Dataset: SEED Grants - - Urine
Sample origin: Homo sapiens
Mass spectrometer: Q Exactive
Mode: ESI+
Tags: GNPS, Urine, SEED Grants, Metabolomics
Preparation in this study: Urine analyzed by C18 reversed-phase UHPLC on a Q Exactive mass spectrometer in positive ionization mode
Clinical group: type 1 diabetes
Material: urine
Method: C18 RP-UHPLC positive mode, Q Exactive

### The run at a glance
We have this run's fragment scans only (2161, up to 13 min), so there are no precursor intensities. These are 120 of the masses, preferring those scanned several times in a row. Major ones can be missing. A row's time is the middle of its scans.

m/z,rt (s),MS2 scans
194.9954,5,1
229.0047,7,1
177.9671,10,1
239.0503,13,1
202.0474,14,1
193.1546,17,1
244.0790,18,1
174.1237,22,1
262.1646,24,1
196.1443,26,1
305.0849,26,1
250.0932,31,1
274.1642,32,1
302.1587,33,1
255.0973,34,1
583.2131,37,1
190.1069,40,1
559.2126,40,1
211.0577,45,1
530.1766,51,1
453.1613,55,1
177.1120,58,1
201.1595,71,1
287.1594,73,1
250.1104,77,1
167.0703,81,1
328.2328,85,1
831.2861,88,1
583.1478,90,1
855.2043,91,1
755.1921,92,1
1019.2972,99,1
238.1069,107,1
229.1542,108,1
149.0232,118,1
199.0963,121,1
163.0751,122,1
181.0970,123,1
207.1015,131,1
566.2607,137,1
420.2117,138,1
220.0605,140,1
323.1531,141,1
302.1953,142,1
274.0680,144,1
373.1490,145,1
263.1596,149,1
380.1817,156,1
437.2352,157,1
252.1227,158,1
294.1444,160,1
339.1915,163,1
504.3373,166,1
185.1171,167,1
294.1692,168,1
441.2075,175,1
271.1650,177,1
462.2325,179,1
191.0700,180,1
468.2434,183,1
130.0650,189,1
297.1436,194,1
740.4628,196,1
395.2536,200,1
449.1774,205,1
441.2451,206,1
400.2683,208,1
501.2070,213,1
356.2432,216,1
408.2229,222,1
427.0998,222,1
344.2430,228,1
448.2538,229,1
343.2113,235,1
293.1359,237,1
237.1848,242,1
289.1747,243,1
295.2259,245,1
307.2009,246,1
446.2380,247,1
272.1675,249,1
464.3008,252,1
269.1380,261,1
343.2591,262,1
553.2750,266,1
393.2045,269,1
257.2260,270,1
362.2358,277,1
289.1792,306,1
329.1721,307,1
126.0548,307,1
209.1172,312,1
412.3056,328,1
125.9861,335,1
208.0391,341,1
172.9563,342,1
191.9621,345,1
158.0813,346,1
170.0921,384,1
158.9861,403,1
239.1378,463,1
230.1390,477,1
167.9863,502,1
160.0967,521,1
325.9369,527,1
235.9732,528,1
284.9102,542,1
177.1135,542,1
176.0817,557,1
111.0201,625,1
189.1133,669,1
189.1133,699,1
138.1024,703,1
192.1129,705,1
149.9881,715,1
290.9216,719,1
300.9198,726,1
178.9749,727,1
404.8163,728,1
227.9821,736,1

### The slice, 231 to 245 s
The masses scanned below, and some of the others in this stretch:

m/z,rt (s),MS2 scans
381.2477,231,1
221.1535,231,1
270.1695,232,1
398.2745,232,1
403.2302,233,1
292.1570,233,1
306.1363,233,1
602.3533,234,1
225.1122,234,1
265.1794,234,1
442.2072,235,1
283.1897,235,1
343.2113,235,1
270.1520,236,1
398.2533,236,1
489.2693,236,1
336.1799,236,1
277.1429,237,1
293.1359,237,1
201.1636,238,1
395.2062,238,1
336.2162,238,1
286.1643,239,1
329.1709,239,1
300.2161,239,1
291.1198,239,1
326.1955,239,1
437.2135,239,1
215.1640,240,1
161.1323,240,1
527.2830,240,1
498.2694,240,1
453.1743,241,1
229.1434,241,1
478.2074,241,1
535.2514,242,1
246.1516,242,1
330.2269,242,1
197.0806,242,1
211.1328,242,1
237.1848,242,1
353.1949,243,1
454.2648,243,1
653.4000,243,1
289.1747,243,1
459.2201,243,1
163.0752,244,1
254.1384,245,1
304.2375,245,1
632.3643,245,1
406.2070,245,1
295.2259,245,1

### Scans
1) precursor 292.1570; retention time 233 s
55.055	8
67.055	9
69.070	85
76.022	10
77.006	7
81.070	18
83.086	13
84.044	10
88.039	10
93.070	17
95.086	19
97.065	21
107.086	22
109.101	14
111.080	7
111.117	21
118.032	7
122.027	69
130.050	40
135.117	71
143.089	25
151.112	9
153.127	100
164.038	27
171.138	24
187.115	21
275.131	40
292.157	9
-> Composition C13H26NO4S+; not identified further. Estimated probability 0.99. Likely class: Carboxylic acids and derivatives.
Annotated peaks:
292.157 C13H26NO4S+ precursor
275.131 C13H23O4S+ (loss of NH3)
187.115 C10H19OS+ (loss of C3H7NO3)
171.138 C10H19O2+ (loss of C3H7NO2S)
164.038 C5H10NO3S+ (loss of C8H16O)
153.127 C10H17O+ (loss of C3H9NO3S)
151.112 C10H15O+
143.089 C8H15S+ (loss of C5H11NO4)
135.117 C10H15+
130.050 C5H8NO3+ (loss of C8H18OS)
122.027 C3H8NO2S+ (loss of C10H18O2)
118.032 C4H8NOS+ (loss of C9H18O3)
111.117 C8H15+ (loss of C5H11NO4S)
111.080 C7H11O+ (loss of C6H15NO3S)
109.101 C8H13+ (loss of C5H13NO4S)
107.086 C8H11+
97.065 C6H9O+ (loss of C7H17NO3S)
95.086 C7H11+ (loss of C6H15NO4S)
93.070 C7H9+
88.039 C3H6NO2+
84.044 C4H6NO+
83.086 C6H11+
81.070 C6H9+
77.006 C2H5OS+
76.022 C2H6NS+
69.070 C5H9+
67.055 C5H7+
55.055 C4H7+

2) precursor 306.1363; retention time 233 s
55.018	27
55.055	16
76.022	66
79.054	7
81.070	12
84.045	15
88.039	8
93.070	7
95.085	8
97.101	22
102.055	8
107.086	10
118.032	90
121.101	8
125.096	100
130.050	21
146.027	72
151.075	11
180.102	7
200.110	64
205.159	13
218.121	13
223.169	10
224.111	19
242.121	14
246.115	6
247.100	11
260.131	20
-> C13H24NO5S+; most likely C13H23NO5S as [M+H]+. No structure assigned. Estimated probability 0.96. Likely class: Carboxylic acids and derivatives.
Annotated peaks:
260.131 C12H22NO3S+ (loss of CH2O2)
247.100 C11H19O4S+ (loss of C2H5NO)
246.115 C11H20NO3S+ (loss of C2H4O2)
242.121 C12H20NO2S+ (loss of CH2O2 + H2O)
224.111 C12H18NOS+
218.121 C10H20NO2S+ (loss of C3H4O3)
200.110 C10H18NOS+ (loss of C3H6O4)
180.102 C10H14NO2+
151.075 C9H11O2+
146.027 C5H8NO2S+ (loss of C8H16O3)
130.050 C5H8NO3+ (loss of C8H16O2S)
125.096 C8H13O+ (loss of C5H11NO4S)
121.101 C9H13+ (loss of C4H11NO5S)
118.032 C4H8NOS+ (loss of C9H16O4)
107.086 C8H11+ (loss of C5H13NO5S)
102.055 C4H8NO2+
97.101 C7H13+
95.085 C7H11+
93.070 C7H9+
88.039 C3H6NO2+
84.045 C4H6NO+
81.070 C6H9+
79.054 C6H7+
76.022 C2H6NS+
55.055 C4H7+
55.018 C3H3O+

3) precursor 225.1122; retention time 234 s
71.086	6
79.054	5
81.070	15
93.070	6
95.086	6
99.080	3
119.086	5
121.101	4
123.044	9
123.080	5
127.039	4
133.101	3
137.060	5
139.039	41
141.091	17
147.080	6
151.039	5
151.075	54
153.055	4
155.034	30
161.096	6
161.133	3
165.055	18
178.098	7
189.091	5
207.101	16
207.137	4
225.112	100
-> Composition C12H17O4+; not identified further. Estimated probability 1.00. Likely class: Organooxygen compounds.
Annotated peaks:
225.112 C12H17O4+ precursor
207.101 C12H15O3+ (loss of H2O)
189.091 C12H13O2+ (loss of 2 H2O)
178.098 C11H14O2+•
165.055 C9H9O3+ (loss of C3H8O)
161.096 C11H13O+ (loss of CH2O2 + H2O)
155.034 C7H7O4+ (loss of C5H10)
153.055 C8H9O3+ (loss of C4H8O)
151.075 C9H11O2+ (loss of C3H6O2)
151.039 C8H7O3+ (loss of C4H10O)
147.080 C10H11O+ (loss of C2H6O3)
141.091 C8H13O2+ (loss of C4H4O2)
139.039 C7H7O3+ (loss of C5H10O)
137.060 C8H9O2+ (loss of C4H8O2)
133.101 C10H13+ (loss of C2H4O4)
127.039 C6H7O3+ (loss of C6H10O)
123.080 C8H11O+ (loss of C4H6O3)
123.044 C7H7O2+ (loss of C5H10O2)
121.101 C9H13+ (loss of C3H4O4)
119.086 C9H11+ (loss of C3H6O4)
99.080 C6H11O+ (loss of C6H6O3)
95.086 C7H11+ (loss of C5H6O4)
93.070 C7H9+ (loss of C5H8O4)
81.070 C6H9+ (loss of C6H8O4)
79.054 C6H7+ (loss of C6H10O4)
71.086 C5H11+ (loss of C7H6O4)

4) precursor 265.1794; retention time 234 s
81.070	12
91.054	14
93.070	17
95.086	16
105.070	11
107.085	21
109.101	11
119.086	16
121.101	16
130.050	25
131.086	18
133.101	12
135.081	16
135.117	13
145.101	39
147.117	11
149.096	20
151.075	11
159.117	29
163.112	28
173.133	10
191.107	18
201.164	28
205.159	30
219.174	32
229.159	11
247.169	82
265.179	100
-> Composition C16H25O3+; not identified further. Estimated probability 0.94.
Annotated peaks:
265.179 C16H25O3+ precursor
247.169 C16H23O2+ (loss of H2O)
229.159 C16H21O+ (loss of 2 H2O)
219.174 C15H23O+ (loss of CH2O2)
205.159 C14H21O+ (loss of C2H4O2)
201.164 C15H21+ (loss of CH2O2 + H2O)
191.107 C12H15O2+ (loss of C4H10O)
173.133 C13H17+ (loss of C3H8O3)
163.112 C11H15O+ (loss of C5H10O2)
159.117 C12H15+ (loss of C4H10O3)
151.075 C9H11O2+ (loss of C7H14O)
149.096 C10H13O+ (loss of C6H12O2)
147.117 C11H15+ (loss of C5H10O3)
145.101 C11H13+ (loss of C5H12O3)
135.117 C10H15+ (loss of C6H10O3)
135.081 C9H11O+ (loss of C7H14O2)
133.101 C10H13+ (loss of C6H12O3)
131.086 C10H11+ (loss of C6H14O3)
121.101 C9H13+ (loss of C7H12O3)
119.086 C9H11+ (loss of C7H14O3)
109.101 C8H13+ (loss of C8H12O3)
107.085 C8H11+ (loss of C8H14O3)
105.070 C8H9+ (loss of C8H16O3)
95.086 C7H11+ (loss of C9H14O3)
93.070 C7H9+ (loss of C9H16O3)
91.054 C7H7+ (loss of C9H18O3)
81.070 C6H9+ (loss of C10H16O3)

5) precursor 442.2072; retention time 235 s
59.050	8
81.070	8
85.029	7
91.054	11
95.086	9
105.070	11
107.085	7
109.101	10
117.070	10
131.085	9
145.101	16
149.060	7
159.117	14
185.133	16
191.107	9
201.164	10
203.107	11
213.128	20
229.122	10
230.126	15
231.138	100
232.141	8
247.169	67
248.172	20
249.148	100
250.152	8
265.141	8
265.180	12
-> C21H32NO9+; most likely C21H28O9 as [M+NH4]+. No structure assigned. Estimated probability 0.96.
Annotated peaks:
265.180 C16H25O3+ (loss of C5H7NO6)
249.148 C15H21O3+ (loss of C6H11NO6)
247.169 C16H23O2+ (loss of C5H9NO7)
231.138 C15H19O2+
229.122 C15H17O2+
213.128 C15H17O+
203.107 C13H15O2+
201.164 C15H21+
191.107 C12H15O2+
185.133 C14H17+
159.117 C12H15+
149.060 C9H9O2+
145.101 C11H13+
131.085 C10H11+
117.070 C9H9+
109.101 C8H13+
107.085 C8H11+
105.070 C8H9+
95.086 C7H11+
91.054 C7H7+
85.029 C4H5O2+
81.070 C6H9+
59.050 C3H7O+

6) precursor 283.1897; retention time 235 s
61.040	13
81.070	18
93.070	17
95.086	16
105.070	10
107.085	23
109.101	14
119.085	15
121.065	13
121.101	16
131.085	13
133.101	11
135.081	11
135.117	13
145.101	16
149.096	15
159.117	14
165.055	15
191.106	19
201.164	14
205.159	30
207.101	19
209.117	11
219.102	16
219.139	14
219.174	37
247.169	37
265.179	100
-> C16H27O4+; most likely C16H26O4 as [M+H]+. No structure assigned. Estimated probability 0.93.
Annotated peaks:
265.179 C16H25O3+ (loss of H2O)
247.169 C16H23O2+ (loss of 2 H2O)
219.174 C15H23O+ (loss of CH2O2 + H2O)
209.117 C12H17O3+ (loss of C4H10O)
205.159 C14H21O+ (loss of C2H6O3)
201.164 C15H21+
149.096 C10H13O+ (loss of C6H14O3)
145.101 C11H13+
135.117 C10H15+ (loss of C6H12O4)
135.081 C9H11O+ (loss of C7H16O3)
133.101 C10H13+ (loss of C6H14O4)
131.085 C10H11+
121.101 C9H13+ (loss of C7H14O4)
121.065 C8H9O+ (loss of C8H18O3)
119.085 C9H11+ (loss of C7H16O4)
109.101 C8H13+ (loss of C8H14O4)
107.085 C8H11+ (loss of C8H16O4)
105.070 C8H9+ (loss of C8H18O4)
95.086 C7H11+ (loss of C9H16O4)
93.070 C7H9+ (loss of C9H18O4)
81.070 C6H9+

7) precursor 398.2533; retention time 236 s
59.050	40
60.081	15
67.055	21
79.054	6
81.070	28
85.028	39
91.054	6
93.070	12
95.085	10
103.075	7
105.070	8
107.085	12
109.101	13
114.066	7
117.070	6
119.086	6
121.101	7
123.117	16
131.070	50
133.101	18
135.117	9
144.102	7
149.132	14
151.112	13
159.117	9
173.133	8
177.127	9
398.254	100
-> Lipid: CAR 14:3;O2 (C21H35NO6, [M+H]+).
Annotated peaks:
398.254 C21H36NO6+ precursor
177.127 C12H17O+
173.133 C13H17+
159.117 C12H15+
151.112 C10H15O+
149.132 C11H17+
144.102 C7H14NO2+
135.117 C10H15+
133.101 C10H13+
131.070 C6H11O3+
123.117 C9H15+
121.101 C9H13+
119.086 C9H11+
117.070 C9H9+
109.101 C8H13+
107.085 C8H11+
105.070 C8H9+
103.075 C5H11O2+
95.085 C7H11+
93.070 C7H9+
91.054 C7H7+
85.028 C4H5O2+
81.070 C6H9+
79.054 C6H7+
67.055 C5H7+
60.081 C3H10N+
59.050 C3H7O+

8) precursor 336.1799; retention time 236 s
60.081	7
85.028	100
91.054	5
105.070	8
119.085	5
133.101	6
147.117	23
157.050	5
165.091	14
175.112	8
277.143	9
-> Composition C18H26NO5+; not identified further. Estimated probability 1.00.
Annotated peaks:
277.143 C16H21O4+ (loss of C2H5NO)
175.112 C12H15O+ (loss of C6H11NO4)
165.091 C10H13O2+ (loss of C8H13NO3)
157.050 C7H9O4+ (loss of C11H17NO)
147.117 C11H15+ (loss of C7H11NO5)
133.101 C10H13+
119.085 C9H11+
105.070 C8H9+
91.054 C7H7+
85.028 C4H5O2+
60.081 C3H10N+

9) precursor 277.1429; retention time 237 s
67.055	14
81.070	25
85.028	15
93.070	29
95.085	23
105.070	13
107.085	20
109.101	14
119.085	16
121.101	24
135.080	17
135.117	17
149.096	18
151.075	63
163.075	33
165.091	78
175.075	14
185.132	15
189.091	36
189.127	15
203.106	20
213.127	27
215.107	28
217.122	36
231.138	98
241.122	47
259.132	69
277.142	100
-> Composition C16H21O4+; not identified further. Estimated probability 0.99.
Annotated peaks:
277.142 C16H21O4+ precursor
259.132 C16H19O3+ (loss of H2O)
241.122 C16H17O2+ (loss of 2 H2O)
231.138 C15H19O2+ (loss of CH2O2)
217.122 C14H17O2+ (loss of C2H4O2)
215.107 C14H15O2+ (loss of C2H6O2)
213.127 C15H17O+ (loss of CH2O2 + H2O)
203.106 C13H15O2+ (loss of C3H6O2)
189.127 C13H17O+ (loss of C3H4O3)
189.091 C12H13O2+ (loss of C4H8O2)
185.132 C14H17+ (loss of C2H4O4)
175.075 C11H11O2+ (loss of C5H10O2)
165.091 C10H13O2+ (loss of C6H8O2)
163.075 C10H11O2+ (loss of C6H10O2)
151.075 C9H11O2+ (loss of C7H10O2)
149.096 C10H13O+ (loss of C6H8O3)
135.117 C10H15+ (loss of C6H6O4)
135.080 C9H11O+ (loss of C7H10O3)
121.101 C9H13+ (loss of C7H8O4)
119.085 C9H11+ (loss of C7H10O4)
109.101 C8H13+ (loss of C8H8O4)
107.085 C8H11+ (loss of C8H10O4)
105.070 C8H9+ (loss of C8H12O4)
95.085 C7H11+ (loss of C9H10O4)
93.070 C7H9+ (loss of C9H12O4)
85.028 C4H5O2+ (loss of C12H16O2)
81.070 C6H9+ (loss of C10H12O4)
67.055 C5H7+

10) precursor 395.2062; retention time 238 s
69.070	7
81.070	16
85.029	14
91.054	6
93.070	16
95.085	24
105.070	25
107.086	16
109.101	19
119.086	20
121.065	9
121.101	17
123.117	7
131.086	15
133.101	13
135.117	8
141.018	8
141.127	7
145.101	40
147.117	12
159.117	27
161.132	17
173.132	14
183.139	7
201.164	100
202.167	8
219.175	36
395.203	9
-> Best ion formula, uncertain: C21H31O7+. Estimated probability 0.81.
Annotated peaks:
395.203 C21H31O7+ precursor
219.175 C15H23O+ (loss of C6H8O6)
201.164 C15H21+ (loss of C6H10O7)
183.139 C11H19O2+
173.132 C13H17+
161.132 C12H17+
159.117 C12H15+
147.117 C11H15+
145.101 C11H13+
141.127 C9H17O+
141.018 C6H5O4+
135.117 C10H15+
133.101 C10H13+
131.086 C10H11+
123.117 C9H15+
121.101 C9H13+
121.065 C8H9O+
119.086 C9H11+
109.101 C8H13+
107.086 C8H11+
105.070 C8H9+
95.085 C7H11+
93.070 C7H9+
91.054 C7H7+
85.029 C4H5O2+
81.070 C6H9+
69.070 C5H9+

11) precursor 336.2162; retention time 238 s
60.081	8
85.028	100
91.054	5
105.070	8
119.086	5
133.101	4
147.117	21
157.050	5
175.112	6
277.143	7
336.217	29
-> Composition C19H30NO4+; not identified further. Estimated probability 1.00. Likely class: Fatty Acyls.
Annotated peaks:
336.217 C19H30NO4+ precursor
277.143 C16H21O4+ (loss of C3H9N)
175.112 C12H15O+ (loss of C7H15NO3)
157.050 C7H9O4+ (loss of C12H21N)
147.117 C11H15+ (loss of C8H15NO4)
133.101 C10H13+
119.086 C9H11+
105.070 C8H9+
91.054 C7H7+
85.028 C4H5O2+
60.081 C3H10N+

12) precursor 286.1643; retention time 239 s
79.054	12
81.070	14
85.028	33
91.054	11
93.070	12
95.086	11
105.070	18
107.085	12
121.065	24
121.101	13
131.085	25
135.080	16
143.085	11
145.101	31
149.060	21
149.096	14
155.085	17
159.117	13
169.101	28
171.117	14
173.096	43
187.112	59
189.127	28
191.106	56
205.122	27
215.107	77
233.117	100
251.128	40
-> C14H24NO5+; most likely C14H20O5 as [M+NH4]+. No structure assigned. Estimated probability 0.96.
Annotated peaks:
251.128 C14H19O4+ (loss of H2O + NH3)
233.117 C14H17O3+ (loss of 2 H2O + NH3)
215.107 C14H15O2+
205.122 C13H17O2+
191.106 C12H15O2+
189.127 C13H17O+
187.112 C13H15O+
173.096 C12H13O+
171.117 C13H15+
169.101 C13H13+
159.117 C12H15+
155.085 C12H11+
149.096 C10H13O+ (loss of C4H11NO4)
149.060 C9H9O2+
145.101 C11H13+
143.085 C11H11+
135.080 C9H11O+ (loss of C5H13NO4)
131.085 C10H11+
121.101 C9H13+ (loss of C5H11NO5)
121.065 C8H9O+ (loss of C6H15NO4)
107.085 C8H11+ (loss of C6H13NO5)
105.070 C8H9+ (loss of C6H15NO5)
95.086 C7H11+ (loss of C7H13NO5)
93.070 C7H9+ (loss of C7H15NO5)
91.054 C7H7+ (loss of C7H17NO5)
85.028 C4H5O2+
81.070 C6H9+
79.054 C6H7+

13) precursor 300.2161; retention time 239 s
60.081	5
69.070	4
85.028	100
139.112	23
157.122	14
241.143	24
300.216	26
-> CAR 9:1, C16H29NO4, [M+H]+; acylcarnitine by its class-specific fragments.
Annotated peaks:
300.216 C16H30NO4+ precursor
241.143 C13H21O4+ (loss of C3H9N)
157.122 C9H17O2+ (loss of C7H13NO2)
139.112 C9H15O+ (loss of C7H15NO3)
85.028 C4H5O2+
69.070 C5H9+
60.081 C3H10N+

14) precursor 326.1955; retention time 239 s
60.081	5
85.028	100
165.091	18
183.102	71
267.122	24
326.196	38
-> Lipid: CAR 10:3;O (C17H27NO5, [M+H]+).
Annotated peaks:
326.196 C17H28NO5+ precursor
267.122 C14H19O5+ (loss of C3H9N)
183.102 C10H15O3+ (loss of C7H13NO2)
165.091 C10H13O2+ (loss of C7H15NO3)
85.028 C4H5O2+
60.081 C3H10N+

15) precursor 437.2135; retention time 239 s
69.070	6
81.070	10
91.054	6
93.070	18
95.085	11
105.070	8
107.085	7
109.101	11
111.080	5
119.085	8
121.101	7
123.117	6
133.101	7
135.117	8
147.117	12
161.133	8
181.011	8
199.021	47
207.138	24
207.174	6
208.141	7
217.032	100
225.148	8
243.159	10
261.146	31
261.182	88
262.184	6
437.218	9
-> C21H34NaO8+; most likely C21H34O8 as [M+Na]+. No structure assigned. Estimated probability 0.96.
Annotated peaks:
437.218 C21H34NaO8+ precursor
261.182 C15H26NaO2+ (loss of C6H8O6)
261.146 C14H22NaO3+ (loss of C7H12O5)
243.159 C13H23O4+ (loss of C8H11NaO4)
225.148 C13H21O3+
217.032 C6H10NaO7+
207.174 C14H23O+
207.138 C13H19O2+
199.021 C6H8NaO6+
181.011 C6H6NaO5+
161.133 C12H17+
147.117 C11H15+
135.117 C10H15+
133.101 C10H13+
123.117 C9H15+
121.101 C9H13+
119.085 C9H11+
111.080 C7H11O+
109.101 C8H13+
107.085 C8H11+
105.070 C8H9+
95.085 C7H11+
93.070 C7H9+
91.054 C7H7+
81.070 C6H9+
69.070 C5H9+

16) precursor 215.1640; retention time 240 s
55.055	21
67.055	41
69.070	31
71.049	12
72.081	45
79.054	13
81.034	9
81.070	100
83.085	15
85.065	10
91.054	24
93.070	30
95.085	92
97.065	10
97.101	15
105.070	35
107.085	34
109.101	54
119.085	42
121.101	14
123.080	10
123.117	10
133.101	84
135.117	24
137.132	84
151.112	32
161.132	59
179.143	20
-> C12H23O3+; most likely C12H22O3 as [M+H]+. No structure assigned. Estimated probability 0.91.
Annotated peaks:
179.143 C12H19O+ (loss of 2 H2O)
161.132 C12H17+ (loss of 3 H2O)
151.112 C10H15O+
137.132 C10H17+ (loss of C2H6O3)
135.117 C10H15+
133.101 C10H13+
123.117 C9H15+ (loss of C3H8O3)
121.101 C9H13+
119.085 C9H11+
109.101 C8H13+ (loss of C4H10O3)
107.085 C8H11+
105.070 C8H9+
97.101 C7H13+ (loss of C5H10O3)
97.065 C6H9O+ (loss of C6H14O2)
95.085 C7H11+ (loss of C5H12O3)
93.070 C7H9+
91.054 C7H7+
85.065 C5H9O+ (loss of C7H14O2)
83.085 C6H11+ (loss of C6H12O3)
81.070 C6H9+ (loss of C6H14O3)
81.034 C5H5O+
79.054 C6H7+
71.049 C4H7O+ (loss of C8H16O2)
69.070 C5H9+ (loss of C7H14O3)
67.055 C5H7+ (loss of C7H16O3)
55.055 C4H7+ (loss of C8H16O3)

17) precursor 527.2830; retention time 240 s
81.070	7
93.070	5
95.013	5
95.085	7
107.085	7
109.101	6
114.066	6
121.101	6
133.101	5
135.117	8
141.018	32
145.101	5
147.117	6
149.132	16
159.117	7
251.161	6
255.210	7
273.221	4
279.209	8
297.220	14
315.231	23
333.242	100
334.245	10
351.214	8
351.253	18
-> C27H43O10+; most likely C27H42O10 as [M+H]+. No structure assigned. Estimated probability 0.95. Likely class: Steroids and steroid derivatives.
Possible structures for C27H42O10 [M+H]+ (probability):
0.08 CC12CC(=O)C3C(CCC4CC(OC5OC(C(=O)O)C(O)C(O)C5O)CCC43C)C1CCC2C(O)CO
0.04 CC12CCC(O)CC1CCC1C2CCC2(C)C1CCC2(O)C(=O)COC1OC(C(=O)O)C(O)C(O)C1O
0.88 none of these
Annotated peaks:
351.253 C21H35O4+ (loss of C6H8O6)
333.242 C21H33O3+ (loss of C6H10O7)
315.231 C21H31O2+
297.220 C21H29O+
273.221 C19H29O+
255.210 C19H27+
159.117 C12H15+
149.132 C11H17+
147.117 C11H15+
145.101 C11H13+
141.018 C6H5O4+
135.117 C10H15+
133.101 C10H13+
121.101 C9H13+
109.101 C8H13+
107.085 C8H11+
95.085 C7H11+
95.013 C5H3O2+
93.070 C7H9+
81.070 C6H9+

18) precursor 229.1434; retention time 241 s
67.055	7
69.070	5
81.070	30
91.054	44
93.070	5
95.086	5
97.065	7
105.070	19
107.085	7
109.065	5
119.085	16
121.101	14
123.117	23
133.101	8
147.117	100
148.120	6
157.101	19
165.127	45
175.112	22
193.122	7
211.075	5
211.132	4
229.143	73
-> FA 12:2;O2, C12H20O4, [M+H]+ (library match).
Annotated peaks:
229.143 C12H21O4+ precursor
193.122 C12H17O2+ (loss of 2 H2O)
175.112 C12H15O+ (loss of 3 H2O)
165.127 C11H17O+ (loss of CH2O2 + H2O)
157.101 C12H13+
147.117 C11H15+
133.101 C10H13+
123.117 C9H15+ (loss of C3H6O4)
121.101 C9H13+ (loss of C3H8O4)
119.085 C9H11+
109.065 C7H9O+ (loss of C5H12O3)
107.085 C8H11+ (loss of C4H10O4)
105.070 C8H9+
97.065 C6H9O+ (loss of C6H12O3)
95.086 C7H11+ (loss of C5H10O4)
93.070 C7H9+ (loss of C5H12O4)
91.054 C7H7+
81.070 C6H9+ (loss of C6H12O4)
69.070 C5H9+ (loss of C7H12O4)
67.055 C5H7+ (loss of C7H14O4)

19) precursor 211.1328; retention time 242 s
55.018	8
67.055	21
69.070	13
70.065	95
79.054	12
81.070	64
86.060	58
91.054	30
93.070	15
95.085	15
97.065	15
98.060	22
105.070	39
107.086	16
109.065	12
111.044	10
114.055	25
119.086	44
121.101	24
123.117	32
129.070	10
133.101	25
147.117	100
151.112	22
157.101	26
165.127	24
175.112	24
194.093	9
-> Comes out with scan 18, and the two masses fit one molecule, C12H20O4, as [M+H]+ there and [M+H-H2O]+ here. Without that clue: Losses from the precursor: 2 H2O to 175.112, CH2O2 to 165.127, 3 H2O to 157.101, CH2O2 + H2O to 147.117. Fragments with one fitting formula: 165.127 C11H17O+, 151.112 C10H15O+, 147.117 C11H15+, 133.101 C10H13+, 123.117 C9H15+, 121.101 C9H13+, 119.086 C9H11+, 111.044 C6H7O2+, 109.065 C7H9O+, 107.086 C8H11+, 105.070 C8H9+, 97.065 C6H9O+, 95.085 C7H11+, 93.070 C7H9+, 91.054 C7H7+, 81.070 C6H9+, 79.054 C6H7+, 69.070 C5H9+, 67.055 C5H7+, 55.018 C3H3O+. No confident formula. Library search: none.

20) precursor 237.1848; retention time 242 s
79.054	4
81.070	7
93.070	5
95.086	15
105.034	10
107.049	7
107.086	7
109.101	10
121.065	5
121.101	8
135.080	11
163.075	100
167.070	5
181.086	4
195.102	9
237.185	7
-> Composition C15H25O2+; not identified further. Some main peaks are unassigned, so the spectrum may be mixed.

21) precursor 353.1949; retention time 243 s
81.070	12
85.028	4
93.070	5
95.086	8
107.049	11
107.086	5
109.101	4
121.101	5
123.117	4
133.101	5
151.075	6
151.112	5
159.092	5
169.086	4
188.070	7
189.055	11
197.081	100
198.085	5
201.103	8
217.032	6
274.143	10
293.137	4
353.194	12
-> C19H29O6+; most likely C19H28O6 as [M+H]+. No structure assigned. Estimated probability 0.78.
Possible structures for C19H28O6 [M+H]+ (probability):
0.08 COC1=C(OC)C(=O)C(CCCCCCCCCC(=O)O)=C(C)C1=O
0.03 COc1c(O)c(C)c(CC=C(C)CCCC(C)C(=O)O)c(O)c1OC (in silico)
0.89 none of these
Annotated peaks:
353.194 C19H29O6+ precursor
197.081 C10H13O4+ (loss of C9H16O2)
189.055 C11H9O3+
169.086 C9H13O3+ (loss of C10H16O3)
151.112 C10H15O+
151.075 C9H11O2+
133.101 C10H13+
123.117 C9H15+
121.101 C9H13+
109.101 C8H13+
107.086 C8H11+
107.049 C7H7O+
95.086 C7H11+
93.070 C7H9+
85.028 C4H5O2+
81.070 C6H9+

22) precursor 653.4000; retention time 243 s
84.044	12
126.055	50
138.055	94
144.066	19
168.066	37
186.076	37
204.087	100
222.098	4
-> Tentatively CC(=O)NC1C(OC2CCC3(C)C(C2)CC(O)C2C3CCC3(C)C(C(C)CCC(=O)NCC(=O)O)CCC23)OC(CO)C(O)C1O or a related isomer (C34H56N2O10, [M+H]+). Estimated probability 0.51. Likely class: Steroids and steroid derivatives.
Annotated peaks:
222.098 C8H16NO6+
204.087 C8H14NO5+
186.076 C8H12NO4+
168.066 C8H10NO3+
144.066 C6H10NO3+
138.055 C7H8NO2+
126.055 C6H8NO2+
84.044 C4H6NO+

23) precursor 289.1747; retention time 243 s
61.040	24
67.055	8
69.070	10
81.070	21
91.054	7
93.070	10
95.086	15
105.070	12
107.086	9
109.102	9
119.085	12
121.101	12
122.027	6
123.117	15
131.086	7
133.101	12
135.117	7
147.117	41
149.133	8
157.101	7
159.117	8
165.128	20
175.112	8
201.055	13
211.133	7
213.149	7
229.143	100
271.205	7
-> Fragments with one fitting formula: 159.117 C12H15+, 157.101 C12H13+, 149.133 C11H17+, 147.117 C11H15+, 135.117 C10H15+, 133.101 C10H13+, 131.086 C10H11+, 123.117 C9H15+, 121.101 C9H13+, 119.085 C9H11+, 109.102 C8H13+, 107.086 C8H11+, 105.070 C8H9+, 95.086 C7H11+, 93.070 C7H9+, 91.054 C7H7+, 81.070 C6H9+, 69.070 C5H9+, 67.055 C5H7+. Ranked ion formulas (unconfirmed): C13H25N2O5+, score 0.18. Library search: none.

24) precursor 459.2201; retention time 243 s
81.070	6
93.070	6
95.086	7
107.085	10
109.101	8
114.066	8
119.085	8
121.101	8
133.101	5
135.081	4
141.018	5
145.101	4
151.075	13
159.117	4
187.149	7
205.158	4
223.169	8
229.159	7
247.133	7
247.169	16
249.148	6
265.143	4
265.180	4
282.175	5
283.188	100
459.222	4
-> C20H36NaO10+; most likely C20H36O10 as [M+Na]+. No structure assigned. Estimated probability 0.91. Likely class: Fatty Acyls. Another ion of the same compound would help confirm this.
Annotated peaks:
459.222 C20H36NaO10+ precursor
283.188 C14H28NaO4+ (loss of C6H8O6)
265.180 C16H25O3+
249.148 C15H21O3+
247.169 C16H23O2+
247.133 C15H19O3+
229.159 C16H21O+
223.169 C14H23O2+
205.158 C14H21O+
187.149 C14H19+
159.117 C12H15+
151.075 C9H11O2+
145.101 C11H13+
141.018 C6H5O4+
135.081 C9H11O+
133.101 C10H13+
121.101 C9H13+
119.085 C9H11+
109.101 C8H13+
107.085 C8H11+
95.086 C7H11+
93.070 C7H9+
81.070 C6H9+

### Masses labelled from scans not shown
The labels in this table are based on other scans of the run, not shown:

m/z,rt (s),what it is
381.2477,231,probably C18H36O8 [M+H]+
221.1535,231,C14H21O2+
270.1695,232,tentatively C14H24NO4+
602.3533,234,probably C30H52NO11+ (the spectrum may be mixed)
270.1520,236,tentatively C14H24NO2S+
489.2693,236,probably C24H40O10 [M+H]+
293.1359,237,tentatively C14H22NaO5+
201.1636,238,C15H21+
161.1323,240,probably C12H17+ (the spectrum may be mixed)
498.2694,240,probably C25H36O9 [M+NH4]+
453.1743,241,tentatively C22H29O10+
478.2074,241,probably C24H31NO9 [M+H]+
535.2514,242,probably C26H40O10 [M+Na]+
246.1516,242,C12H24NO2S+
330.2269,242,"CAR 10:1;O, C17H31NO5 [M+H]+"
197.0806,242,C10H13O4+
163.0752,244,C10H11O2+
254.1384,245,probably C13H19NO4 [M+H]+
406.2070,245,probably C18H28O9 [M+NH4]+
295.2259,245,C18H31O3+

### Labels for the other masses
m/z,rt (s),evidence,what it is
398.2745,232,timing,probably [M+NH4]+ of the molecule that gives 381.2477 (C18H36O8)
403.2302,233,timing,probably [M+Na]+ of the molecule that gives 381.2477 (C18H36O8)
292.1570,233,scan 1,C13H26NO4S+
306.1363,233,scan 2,probably C13H23NO5S [M+H]+
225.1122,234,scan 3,C12H17O4+
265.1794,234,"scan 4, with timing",probably [M+H-H2O]+ of the molecule that gives 283.1897 (C16H26O4)
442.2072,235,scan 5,probably C21H28O9 [M+NH4]+
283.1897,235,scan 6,probably C16H26O4 [M+H]+
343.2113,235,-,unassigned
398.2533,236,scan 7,"CAR 14:3;O2, C21H35NO6 [M+H]+"
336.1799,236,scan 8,C18H26NO5+
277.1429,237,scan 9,C16H21O4+
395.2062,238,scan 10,tentatively C21H31O7+
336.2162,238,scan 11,C19H30NO4+
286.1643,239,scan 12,probably C14H20O5 [M+NH4]+
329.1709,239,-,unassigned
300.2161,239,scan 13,"CAR 9:1, C16H29NO4 [M+H]+"
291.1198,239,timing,probably [M+Na]+ of the molecule that gives 286.1643 (C14H20O5)
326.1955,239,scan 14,"CAR 10:3;O, C17H27NO5 [M+H]+"
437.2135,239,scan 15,probably C21H34O8 [M+Na]+
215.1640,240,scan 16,probably C12H22O3 [M+H]+
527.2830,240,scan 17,probably C27H42O10 [M+H]+
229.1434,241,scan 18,"putatively FA 12:2;O2, C12H20O4 [M+H]+"
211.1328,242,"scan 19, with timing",probably [M+H-H2O]+ of the molecule that gives 229.1434 (putatively FA 12:2;O2)
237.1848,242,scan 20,probably C15H25O2+ (the spectrum may be mixed)
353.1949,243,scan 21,probably C19H28O6 [M+H]+
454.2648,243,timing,probably [M+NH4]+ of the molecule that gives 459.2201 (C20H36O10)
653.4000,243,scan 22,"tentatively CC(=O)NC1C(OC2CCC3(C)C(C2)CC(O)C2C3CCC3(C)C(C(C)CCC(=O)NCC(=O)O)CCC23)OC(CO)C(O)C1O or an isomer, C34H56N2O10 [M+H]+"
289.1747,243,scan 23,unassigned
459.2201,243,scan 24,probably C20H36O10 [M+Na]+
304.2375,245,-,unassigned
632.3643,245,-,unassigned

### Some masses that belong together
- At 231 s, 3 masses probably come from one molecule, C18H36O8: 381.2477 [M+H]+, 403.2302 [M+Na]+ and 398.2745 [M+NH4]+.
- At 235 s, 2 masses probably come from one molecule, C16H26O4: 283.1897 [M+H]+ and 265.1794 [M+H-H2O]+.
- At 239 s, 2 masses probably come from one molecule, C14H20O5: 286.1643 [M+NH4]+ and 291.1198 [M+Na]+.
- At 241 s, 2 masses probably come from one molecule, putatively FA 12:2;O2 (C12H20O4): 229.1434 [M+H]+ and 211.1328 [M+H-H2O]+.
- At 243 s, 2 masses probably come from one molecule, C20H36O10: 459.2201 [M+Na]+ and 454.2648 [M+NH4]+.